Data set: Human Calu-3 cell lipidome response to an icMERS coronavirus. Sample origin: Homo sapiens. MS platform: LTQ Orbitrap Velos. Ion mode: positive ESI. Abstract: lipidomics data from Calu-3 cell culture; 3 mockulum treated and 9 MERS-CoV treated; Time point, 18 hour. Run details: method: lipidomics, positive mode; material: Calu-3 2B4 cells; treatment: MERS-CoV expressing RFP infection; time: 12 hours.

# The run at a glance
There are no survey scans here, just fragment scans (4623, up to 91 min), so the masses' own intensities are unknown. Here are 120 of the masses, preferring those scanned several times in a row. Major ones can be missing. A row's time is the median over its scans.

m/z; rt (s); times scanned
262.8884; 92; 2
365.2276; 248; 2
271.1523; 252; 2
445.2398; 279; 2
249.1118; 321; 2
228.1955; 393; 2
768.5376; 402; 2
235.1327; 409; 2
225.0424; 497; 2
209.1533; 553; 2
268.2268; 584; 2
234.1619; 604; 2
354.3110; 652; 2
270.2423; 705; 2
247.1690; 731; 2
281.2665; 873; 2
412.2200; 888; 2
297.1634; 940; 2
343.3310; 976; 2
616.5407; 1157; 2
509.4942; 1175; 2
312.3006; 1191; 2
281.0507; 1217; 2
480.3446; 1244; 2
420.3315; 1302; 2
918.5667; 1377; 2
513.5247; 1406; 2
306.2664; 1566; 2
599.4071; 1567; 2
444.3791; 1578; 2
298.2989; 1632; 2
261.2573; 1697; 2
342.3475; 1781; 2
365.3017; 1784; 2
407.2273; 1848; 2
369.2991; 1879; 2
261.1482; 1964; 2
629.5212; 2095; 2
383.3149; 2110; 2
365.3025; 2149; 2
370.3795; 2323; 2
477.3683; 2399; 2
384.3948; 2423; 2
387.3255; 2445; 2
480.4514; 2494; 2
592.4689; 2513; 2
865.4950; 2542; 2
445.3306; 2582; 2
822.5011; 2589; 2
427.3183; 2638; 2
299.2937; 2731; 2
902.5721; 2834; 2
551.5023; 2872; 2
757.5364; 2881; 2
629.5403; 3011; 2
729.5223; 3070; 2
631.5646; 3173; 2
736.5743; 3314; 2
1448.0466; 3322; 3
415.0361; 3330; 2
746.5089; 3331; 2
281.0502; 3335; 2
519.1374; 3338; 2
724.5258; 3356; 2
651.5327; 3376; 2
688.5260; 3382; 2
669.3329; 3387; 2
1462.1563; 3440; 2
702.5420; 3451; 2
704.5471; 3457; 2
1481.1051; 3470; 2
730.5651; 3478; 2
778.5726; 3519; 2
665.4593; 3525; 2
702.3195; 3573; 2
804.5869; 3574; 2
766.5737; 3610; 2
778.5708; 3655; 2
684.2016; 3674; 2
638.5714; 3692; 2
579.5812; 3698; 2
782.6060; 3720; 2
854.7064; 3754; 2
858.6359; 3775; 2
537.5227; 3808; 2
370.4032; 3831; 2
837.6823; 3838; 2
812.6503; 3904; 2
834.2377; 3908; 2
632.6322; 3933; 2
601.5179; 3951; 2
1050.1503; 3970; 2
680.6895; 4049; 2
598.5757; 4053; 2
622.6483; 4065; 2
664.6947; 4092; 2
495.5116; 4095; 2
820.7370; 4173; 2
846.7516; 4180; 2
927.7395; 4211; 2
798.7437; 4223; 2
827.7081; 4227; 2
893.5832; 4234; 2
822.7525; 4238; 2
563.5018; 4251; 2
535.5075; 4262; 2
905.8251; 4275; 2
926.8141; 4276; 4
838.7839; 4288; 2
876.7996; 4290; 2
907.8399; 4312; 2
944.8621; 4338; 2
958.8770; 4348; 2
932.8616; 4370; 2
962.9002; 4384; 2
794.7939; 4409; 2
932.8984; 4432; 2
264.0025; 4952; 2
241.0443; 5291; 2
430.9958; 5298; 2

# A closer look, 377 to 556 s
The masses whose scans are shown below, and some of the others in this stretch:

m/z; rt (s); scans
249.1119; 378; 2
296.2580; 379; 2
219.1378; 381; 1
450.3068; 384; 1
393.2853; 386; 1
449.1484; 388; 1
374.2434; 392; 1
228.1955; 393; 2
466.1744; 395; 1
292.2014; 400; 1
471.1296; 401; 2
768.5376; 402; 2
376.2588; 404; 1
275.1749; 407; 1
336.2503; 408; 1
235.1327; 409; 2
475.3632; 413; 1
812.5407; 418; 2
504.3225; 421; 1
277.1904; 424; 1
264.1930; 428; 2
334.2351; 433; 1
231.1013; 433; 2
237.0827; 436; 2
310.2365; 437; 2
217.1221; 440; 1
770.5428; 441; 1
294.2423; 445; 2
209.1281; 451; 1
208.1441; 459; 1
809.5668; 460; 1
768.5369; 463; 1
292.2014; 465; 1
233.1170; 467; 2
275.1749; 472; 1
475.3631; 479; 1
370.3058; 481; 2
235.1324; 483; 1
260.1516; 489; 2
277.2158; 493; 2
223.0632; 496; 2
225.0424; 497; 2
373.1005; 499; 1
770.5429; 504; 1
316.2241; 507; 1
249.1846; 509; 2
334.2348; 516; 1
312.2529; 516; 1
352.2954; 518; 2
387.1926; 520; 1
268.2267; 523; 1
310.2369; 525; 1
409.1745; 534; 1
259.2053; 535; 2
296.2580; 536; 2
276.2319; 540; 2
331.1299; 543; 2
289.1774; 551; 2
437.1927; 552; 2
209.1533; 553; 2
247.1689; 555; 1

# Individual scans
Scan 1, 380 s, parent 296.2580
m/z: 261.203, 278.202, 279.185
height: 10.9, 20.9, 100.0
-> Ion formula C18H34NO2+; adduct and structure open. A better scan would help confirm this. Some main peaks are unassigned, so the spectrum may be mixed.

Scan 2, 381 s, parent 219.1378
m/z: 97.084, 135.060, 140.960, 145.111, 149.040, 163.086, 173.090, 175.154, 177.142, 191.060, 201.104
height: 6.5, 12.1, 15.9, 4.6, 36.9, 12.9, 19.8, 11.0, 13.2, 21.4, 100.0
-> Ion formula C14H19O2+; adduct and structure open. A better scan would help confirm this. Some main peaks are unassigned, so the spectrum may be mixed.

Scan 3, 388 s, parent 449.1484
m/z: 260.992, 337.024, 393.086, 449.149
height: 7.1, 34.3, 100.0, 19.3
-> Tentative composition C19H31O8P2+. A better scan would help confirm this.
Chance of each structure for C19H30O8P2 [M+H]+: CC(C)(C)c1ccc(OP2(=O)OCC3(COP(=O)(O)OC3)CO2)c(C(C)(C)C)c1 0.32; none of these 0.68
Peak formulas, by exact mass: m/z 260.992 C5H11O8P2+; m/z 337.024 C11H15O8P2+; m/z 393.086 C15H23O8P2+; m/z 449.149 precursor

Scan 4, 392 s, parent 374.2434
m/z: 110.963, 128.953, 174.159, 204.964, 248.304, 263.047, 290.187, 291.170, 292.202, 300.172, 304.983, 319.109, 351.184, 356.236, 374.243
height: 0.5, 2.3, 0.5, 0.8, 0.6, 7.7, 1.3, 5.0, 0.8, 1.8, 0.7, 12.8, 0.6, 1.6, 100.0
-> Tentative composition C21H32N3O3+. Another ion of the same compound would help confirm this.

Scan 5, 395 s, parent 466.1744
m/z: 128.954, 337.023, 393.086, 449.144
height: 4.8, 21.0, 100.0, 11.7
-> No formula scored well. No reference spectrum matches.

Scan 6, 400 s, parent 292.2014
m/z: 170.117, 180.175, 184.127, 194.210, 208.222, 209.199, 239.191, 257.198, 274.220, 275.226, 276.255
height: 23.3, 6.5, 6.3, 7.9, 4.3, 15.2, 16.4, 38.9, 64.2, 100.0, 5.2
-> Tentative composition C16H26N3O2+. A better scan would help confirm this. Some main peaks are unassigned, so the spectrum may be mixed.

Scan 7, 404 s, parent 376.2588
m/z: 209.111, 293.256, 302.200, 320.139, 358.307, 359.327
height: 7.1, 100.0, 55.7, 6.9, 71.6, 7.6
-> Ion formula C21H34N3O3+; adduct and structure open. A better scan would help confirm this.

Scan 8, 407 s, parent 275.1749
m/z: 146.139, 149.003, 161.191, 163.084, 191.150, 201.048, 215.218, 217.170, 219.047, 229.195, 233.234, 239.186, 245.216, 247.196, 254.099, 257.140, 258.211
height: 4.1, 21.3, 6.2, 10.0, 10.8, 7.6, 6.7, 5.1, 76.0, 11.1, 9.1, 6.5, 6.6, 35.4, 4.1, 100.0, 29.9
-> Tentative composition C16H23N2O2+. Another ion of the same compound would help confirm this. Some main peaks are unassigned, so the spectrum may be mixed.

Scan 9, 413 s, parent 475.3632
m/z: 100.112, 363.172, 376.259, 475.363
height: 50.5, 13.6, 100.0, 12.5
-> Small ions: 100.112 C6H14N+. Tentative formulas, best first: C27H47N4O3+ 0.25. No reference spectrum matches.

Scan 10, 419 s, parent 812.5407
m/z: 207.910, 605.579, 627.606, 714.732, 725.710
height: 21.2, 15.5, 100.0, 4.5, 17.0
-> Tentative composition C44H79NO10P+. Likely class: Glycerophospholipids. A better scan would help confirm this.
Peak formulas, by exact mass: m/z 627.606 C43H79O2+

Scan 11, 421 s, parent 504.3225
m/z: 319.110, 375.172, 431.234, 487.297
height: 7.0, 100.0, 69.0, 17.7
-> Tentative composition C29H47NO4P+.
Chance of each structure for C29H43O4P [M+NH4]+: CC(C)(C)c1cc2c(c(C(C)(C)C)c1)OP(=O)(O)Oc1c(cc(C(C)(C)C)cc1C(C)(C)C)C2 0.47; none of these 0.53
Peak formulas, by exact mass: m/z 319.110 C17H20O4P+; m/z 375.172 C21H28O4P+; m/z 431.234 C25H36O4P+; m/z 487.297 C29H44O4P+

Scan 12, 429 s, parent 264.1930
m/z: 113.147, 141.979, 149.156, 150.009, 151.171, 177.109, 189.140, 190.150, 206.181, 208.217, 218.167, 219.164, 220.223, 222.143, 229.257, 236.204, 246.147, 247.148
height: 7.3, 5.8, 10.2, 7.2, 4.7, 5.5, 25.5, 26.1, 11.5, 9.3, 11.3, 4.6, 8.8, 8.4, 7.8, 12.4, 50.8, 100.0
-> Ion formula C14H27NNaO2+; adduct and structure open. Another ion of the same compound would help confirm this. Some main peaks are unassigned, so the spectrum may be mixed.

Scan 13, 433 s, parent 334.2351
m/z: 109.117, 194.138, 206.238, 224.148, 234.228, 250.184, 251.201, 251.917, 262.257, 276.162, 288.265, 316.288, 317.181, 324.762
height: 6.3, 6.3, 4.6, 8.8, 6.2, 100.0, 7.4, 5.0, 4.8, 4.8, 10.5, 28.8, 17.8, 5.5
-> Ion formula C18H33NNaO3+; adduct and structure open. Another ion of the same compound would help confirm this. Some main peaks are unassigned, so the spectrum may be mixed.

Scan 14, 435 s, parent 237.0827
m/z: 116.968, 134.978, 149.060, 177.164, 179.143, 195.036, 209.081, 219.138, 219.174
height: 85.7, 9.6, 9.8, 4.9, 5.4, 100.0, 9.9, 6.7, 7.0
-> Reads as inorganic or metal-containing ion.

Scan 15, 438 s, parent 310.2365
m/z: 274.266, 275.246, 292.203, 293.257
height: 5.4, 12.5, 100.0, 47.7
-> Ion formula C18H32NO3+; adduct and structure open. A better scan would help confirm this.
Chance of each structure for C18H28O3 [M+NH4]+: FA 18:4+1O, CCC=CCC1C(=O)C=CC1CCCCCCCC(=O)O 0.10; none of these 0.90
Peak formulas, by exact mass: m/z 292.203 C18H28O3+•

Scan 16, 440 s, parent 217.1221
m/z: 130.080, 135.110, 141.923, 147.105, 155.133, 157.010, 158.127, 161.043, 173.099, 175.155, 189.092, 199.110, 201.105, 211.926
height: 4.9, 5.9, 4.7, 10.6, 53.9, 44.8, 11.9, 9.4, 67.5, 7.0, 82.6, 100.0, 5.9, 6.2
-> Tentative composition C14H17O2+. A better scan would help confirm this. Some main peaks are unassigned, so the spectrum may be mixed.

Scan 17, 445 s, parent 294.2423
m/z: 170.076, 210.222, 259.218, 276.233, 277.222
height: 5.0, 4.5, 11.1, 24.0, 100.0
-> Ion formula C18H32NO2+; adduct and structure open. A better scan would help confirm this. Some main peaks are unassigned, so the spectrum may be mixed.

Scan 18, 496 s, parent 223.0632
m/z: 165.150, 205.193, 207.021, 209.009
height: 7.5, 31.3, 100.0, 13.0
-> Reads as siloxane background ion. A better scan would help confirm this.

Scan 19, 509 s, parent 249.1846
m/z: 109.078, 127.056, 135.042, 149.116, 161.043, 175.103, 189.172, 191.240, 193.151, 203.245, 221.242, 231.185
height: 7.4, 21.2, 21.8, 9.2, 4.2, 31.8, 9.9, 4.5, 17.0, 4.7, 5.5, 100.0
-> Ion formula C16H25O2+; adduct and structure open. A better scan would help confirm this. Some main peaks are unassigned, so the spectrum may be mixed.

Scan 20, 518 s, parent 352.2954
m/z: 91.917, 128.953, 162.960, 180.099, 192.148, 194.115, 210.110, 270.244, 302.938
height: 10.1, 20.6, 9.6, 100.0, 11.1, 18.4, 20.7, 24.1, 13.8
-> Tentative composition C20H38N3O2+. A better scan would help confirm this.

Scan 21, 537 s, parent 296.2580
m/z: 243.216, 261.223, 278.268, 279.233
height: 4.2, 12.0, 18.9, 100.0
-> Tentative composition C18H34NO2+.

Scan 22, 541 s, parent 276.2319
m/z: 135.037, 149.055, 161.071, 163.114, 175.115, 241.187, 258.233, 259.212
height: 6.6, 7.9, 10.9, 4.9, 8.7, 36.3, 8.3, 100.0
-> Ion formula C18H30NO+; adduct and structure open. A better scan would help confirm this. Some main peaks are unassigned, so the spectrum may be mixed.

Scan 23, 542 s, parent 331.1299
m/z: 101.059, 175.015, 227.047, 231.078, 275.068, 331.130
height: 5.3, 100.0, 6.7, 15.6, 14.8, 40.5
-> Tentative composition C15H24O6P+.
Chance of each structure for C15H23O6P [M+H]+: CCCCOP(=O)(OCC1(CO)COC1)Oc1ccccc1 (in silico) 0.15; none of these 0.85
Peak formulas, by exact mass: m/z 101.059 C5H9O2+; m/z 175.015 C6H8O4P+; m/z 227.047 C10H12O4P+; m/z 231.078 C10H16O4P+; m/z 275.068 C11H16O6P+; m/z 331.130 precursor

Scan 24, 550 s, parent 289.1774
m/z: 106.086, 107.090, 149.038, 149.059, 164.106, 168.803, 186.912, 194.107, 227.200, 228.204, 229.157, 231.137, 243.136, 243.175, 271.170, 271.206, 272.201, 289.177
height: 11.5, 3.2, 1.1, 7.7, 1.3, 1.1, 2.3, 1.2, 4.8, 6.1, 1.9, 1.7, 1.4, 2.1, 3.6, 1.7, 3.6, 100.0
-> Neutral losses: C2H6O to 243.136, C2H4O2 to 229.157. Small ions: 106.086 C4H12NO2+. No formula scored well. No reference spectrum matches.

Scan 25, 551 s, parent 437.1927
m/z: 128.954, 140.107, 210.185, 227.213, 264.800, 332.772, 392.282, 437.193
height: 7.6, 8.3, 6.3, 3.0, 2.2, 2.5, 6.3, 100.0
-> Tentative composition C24H30NaO6+. A better scan would help confirm this.

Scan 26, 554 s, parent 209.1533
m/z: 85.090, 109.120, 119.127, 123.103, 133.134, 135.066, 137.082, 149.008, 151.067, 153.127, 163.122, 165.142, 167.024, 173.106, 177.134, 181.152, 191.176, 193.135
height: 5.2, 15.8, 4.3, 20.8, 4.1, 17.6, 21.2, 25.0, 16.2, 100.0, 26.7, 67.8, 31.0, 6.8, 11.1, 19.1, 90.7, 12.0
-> Tentative composition C13H21O2+. Some main peaks are unassigned, so the spectrum may be mixed.

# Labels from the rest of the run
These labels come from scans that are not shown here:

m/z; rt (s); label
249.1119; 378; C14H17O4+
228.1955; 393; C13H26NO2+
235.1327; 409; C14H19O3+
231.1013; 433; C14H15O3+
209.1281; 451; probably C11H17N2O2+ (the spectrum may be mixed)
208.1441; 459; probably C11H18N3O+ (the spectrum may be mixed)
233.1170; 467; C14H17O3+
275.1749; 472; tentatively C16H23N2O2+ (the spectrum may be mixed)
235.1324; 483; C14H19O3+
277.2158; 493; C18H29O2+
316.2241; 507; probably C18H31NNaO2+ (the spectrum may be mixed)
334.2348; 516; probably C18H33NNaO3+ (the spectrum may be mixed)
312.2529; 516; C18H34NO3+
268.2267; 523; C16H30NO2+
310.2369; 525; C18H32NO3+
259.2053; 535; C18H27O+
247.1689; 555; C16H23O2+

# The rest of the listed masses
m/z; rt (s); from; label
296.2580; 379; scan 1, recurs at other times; probably C18H34NO2+ (the spectrum may be mixed) (perhaps background, or a peak's tail)
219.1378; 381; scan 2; probably C14H19O2+ (the spectrum may be mixed)
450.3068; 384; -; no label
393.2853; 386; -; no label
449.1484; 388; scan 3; tentatively C19H31O8P2+
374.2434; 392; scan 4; tentatively C21H32N3O3+
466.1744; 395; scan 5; no label
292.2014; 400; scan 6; tentatively C16H26N3O2+ (the spectrum may be mixed)
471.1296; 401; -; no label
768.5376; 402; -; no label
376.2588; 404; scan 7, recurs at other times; probably C21H34N3O3+ (perhaps background, or a peak's tail)
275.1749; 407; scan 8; tentatively C16H23N2O2+ (the spectrum may be mixed)
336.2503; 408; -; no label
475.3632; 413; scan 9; no label
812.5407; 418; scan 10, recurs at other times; tentatively C44H79NO10P+ (perhaps background, or a peak's tail)
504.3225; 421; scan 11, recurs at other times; tentatively C29H47NO4P+ (perhaps background, or a peak's tail)
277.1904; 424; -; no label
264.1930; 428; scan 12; probably C14H27NNaO2+ (the spectrum may be mixed)
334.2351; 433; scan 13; probably C18H33NNaO3+ (the spectrum may be mixed)
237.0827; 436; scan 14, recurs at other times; probably an inorganic or metal-containing ion (perhaps background, or a peak's tail)
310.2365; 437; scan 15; probably C18H32NO3+
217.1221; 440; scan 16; tentatively C14H17O2+ (the spectrum may be mixed)
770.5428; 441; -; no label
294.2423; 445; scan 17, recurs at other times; probably C18H32NO2+ (the spectrum may be mixed) (perhaps background, or a peak's tail)
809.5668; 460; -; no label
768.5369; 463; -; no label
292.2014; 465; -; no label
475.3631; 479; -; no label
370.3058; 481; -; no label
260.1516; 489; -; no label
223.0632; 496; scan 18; probably a siloxane background ion
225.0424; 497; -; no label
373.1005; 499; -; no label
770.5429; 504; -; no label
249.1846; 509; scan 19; probably C16H25O2+ (the spectrum may be mixed)
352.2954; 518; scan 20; tentatively C20H38N3O2+
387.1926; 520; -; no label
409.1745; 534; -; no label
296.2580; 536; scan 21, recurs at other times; tentatively C18H34NO2+ (perhaps background, or a peak's tail)
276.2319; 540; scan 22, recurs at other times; probably C18H30NO+ (the spectrum may be mixed) (perhaps background, or a peak's tail)
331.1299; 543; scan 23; tentatively C15H24O6P+
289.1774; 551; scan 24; no label
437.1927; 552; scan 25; tentatively C24H30NaO6+
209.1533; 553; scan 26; tentatively C13H21O2+ (the spectrum may be mixed)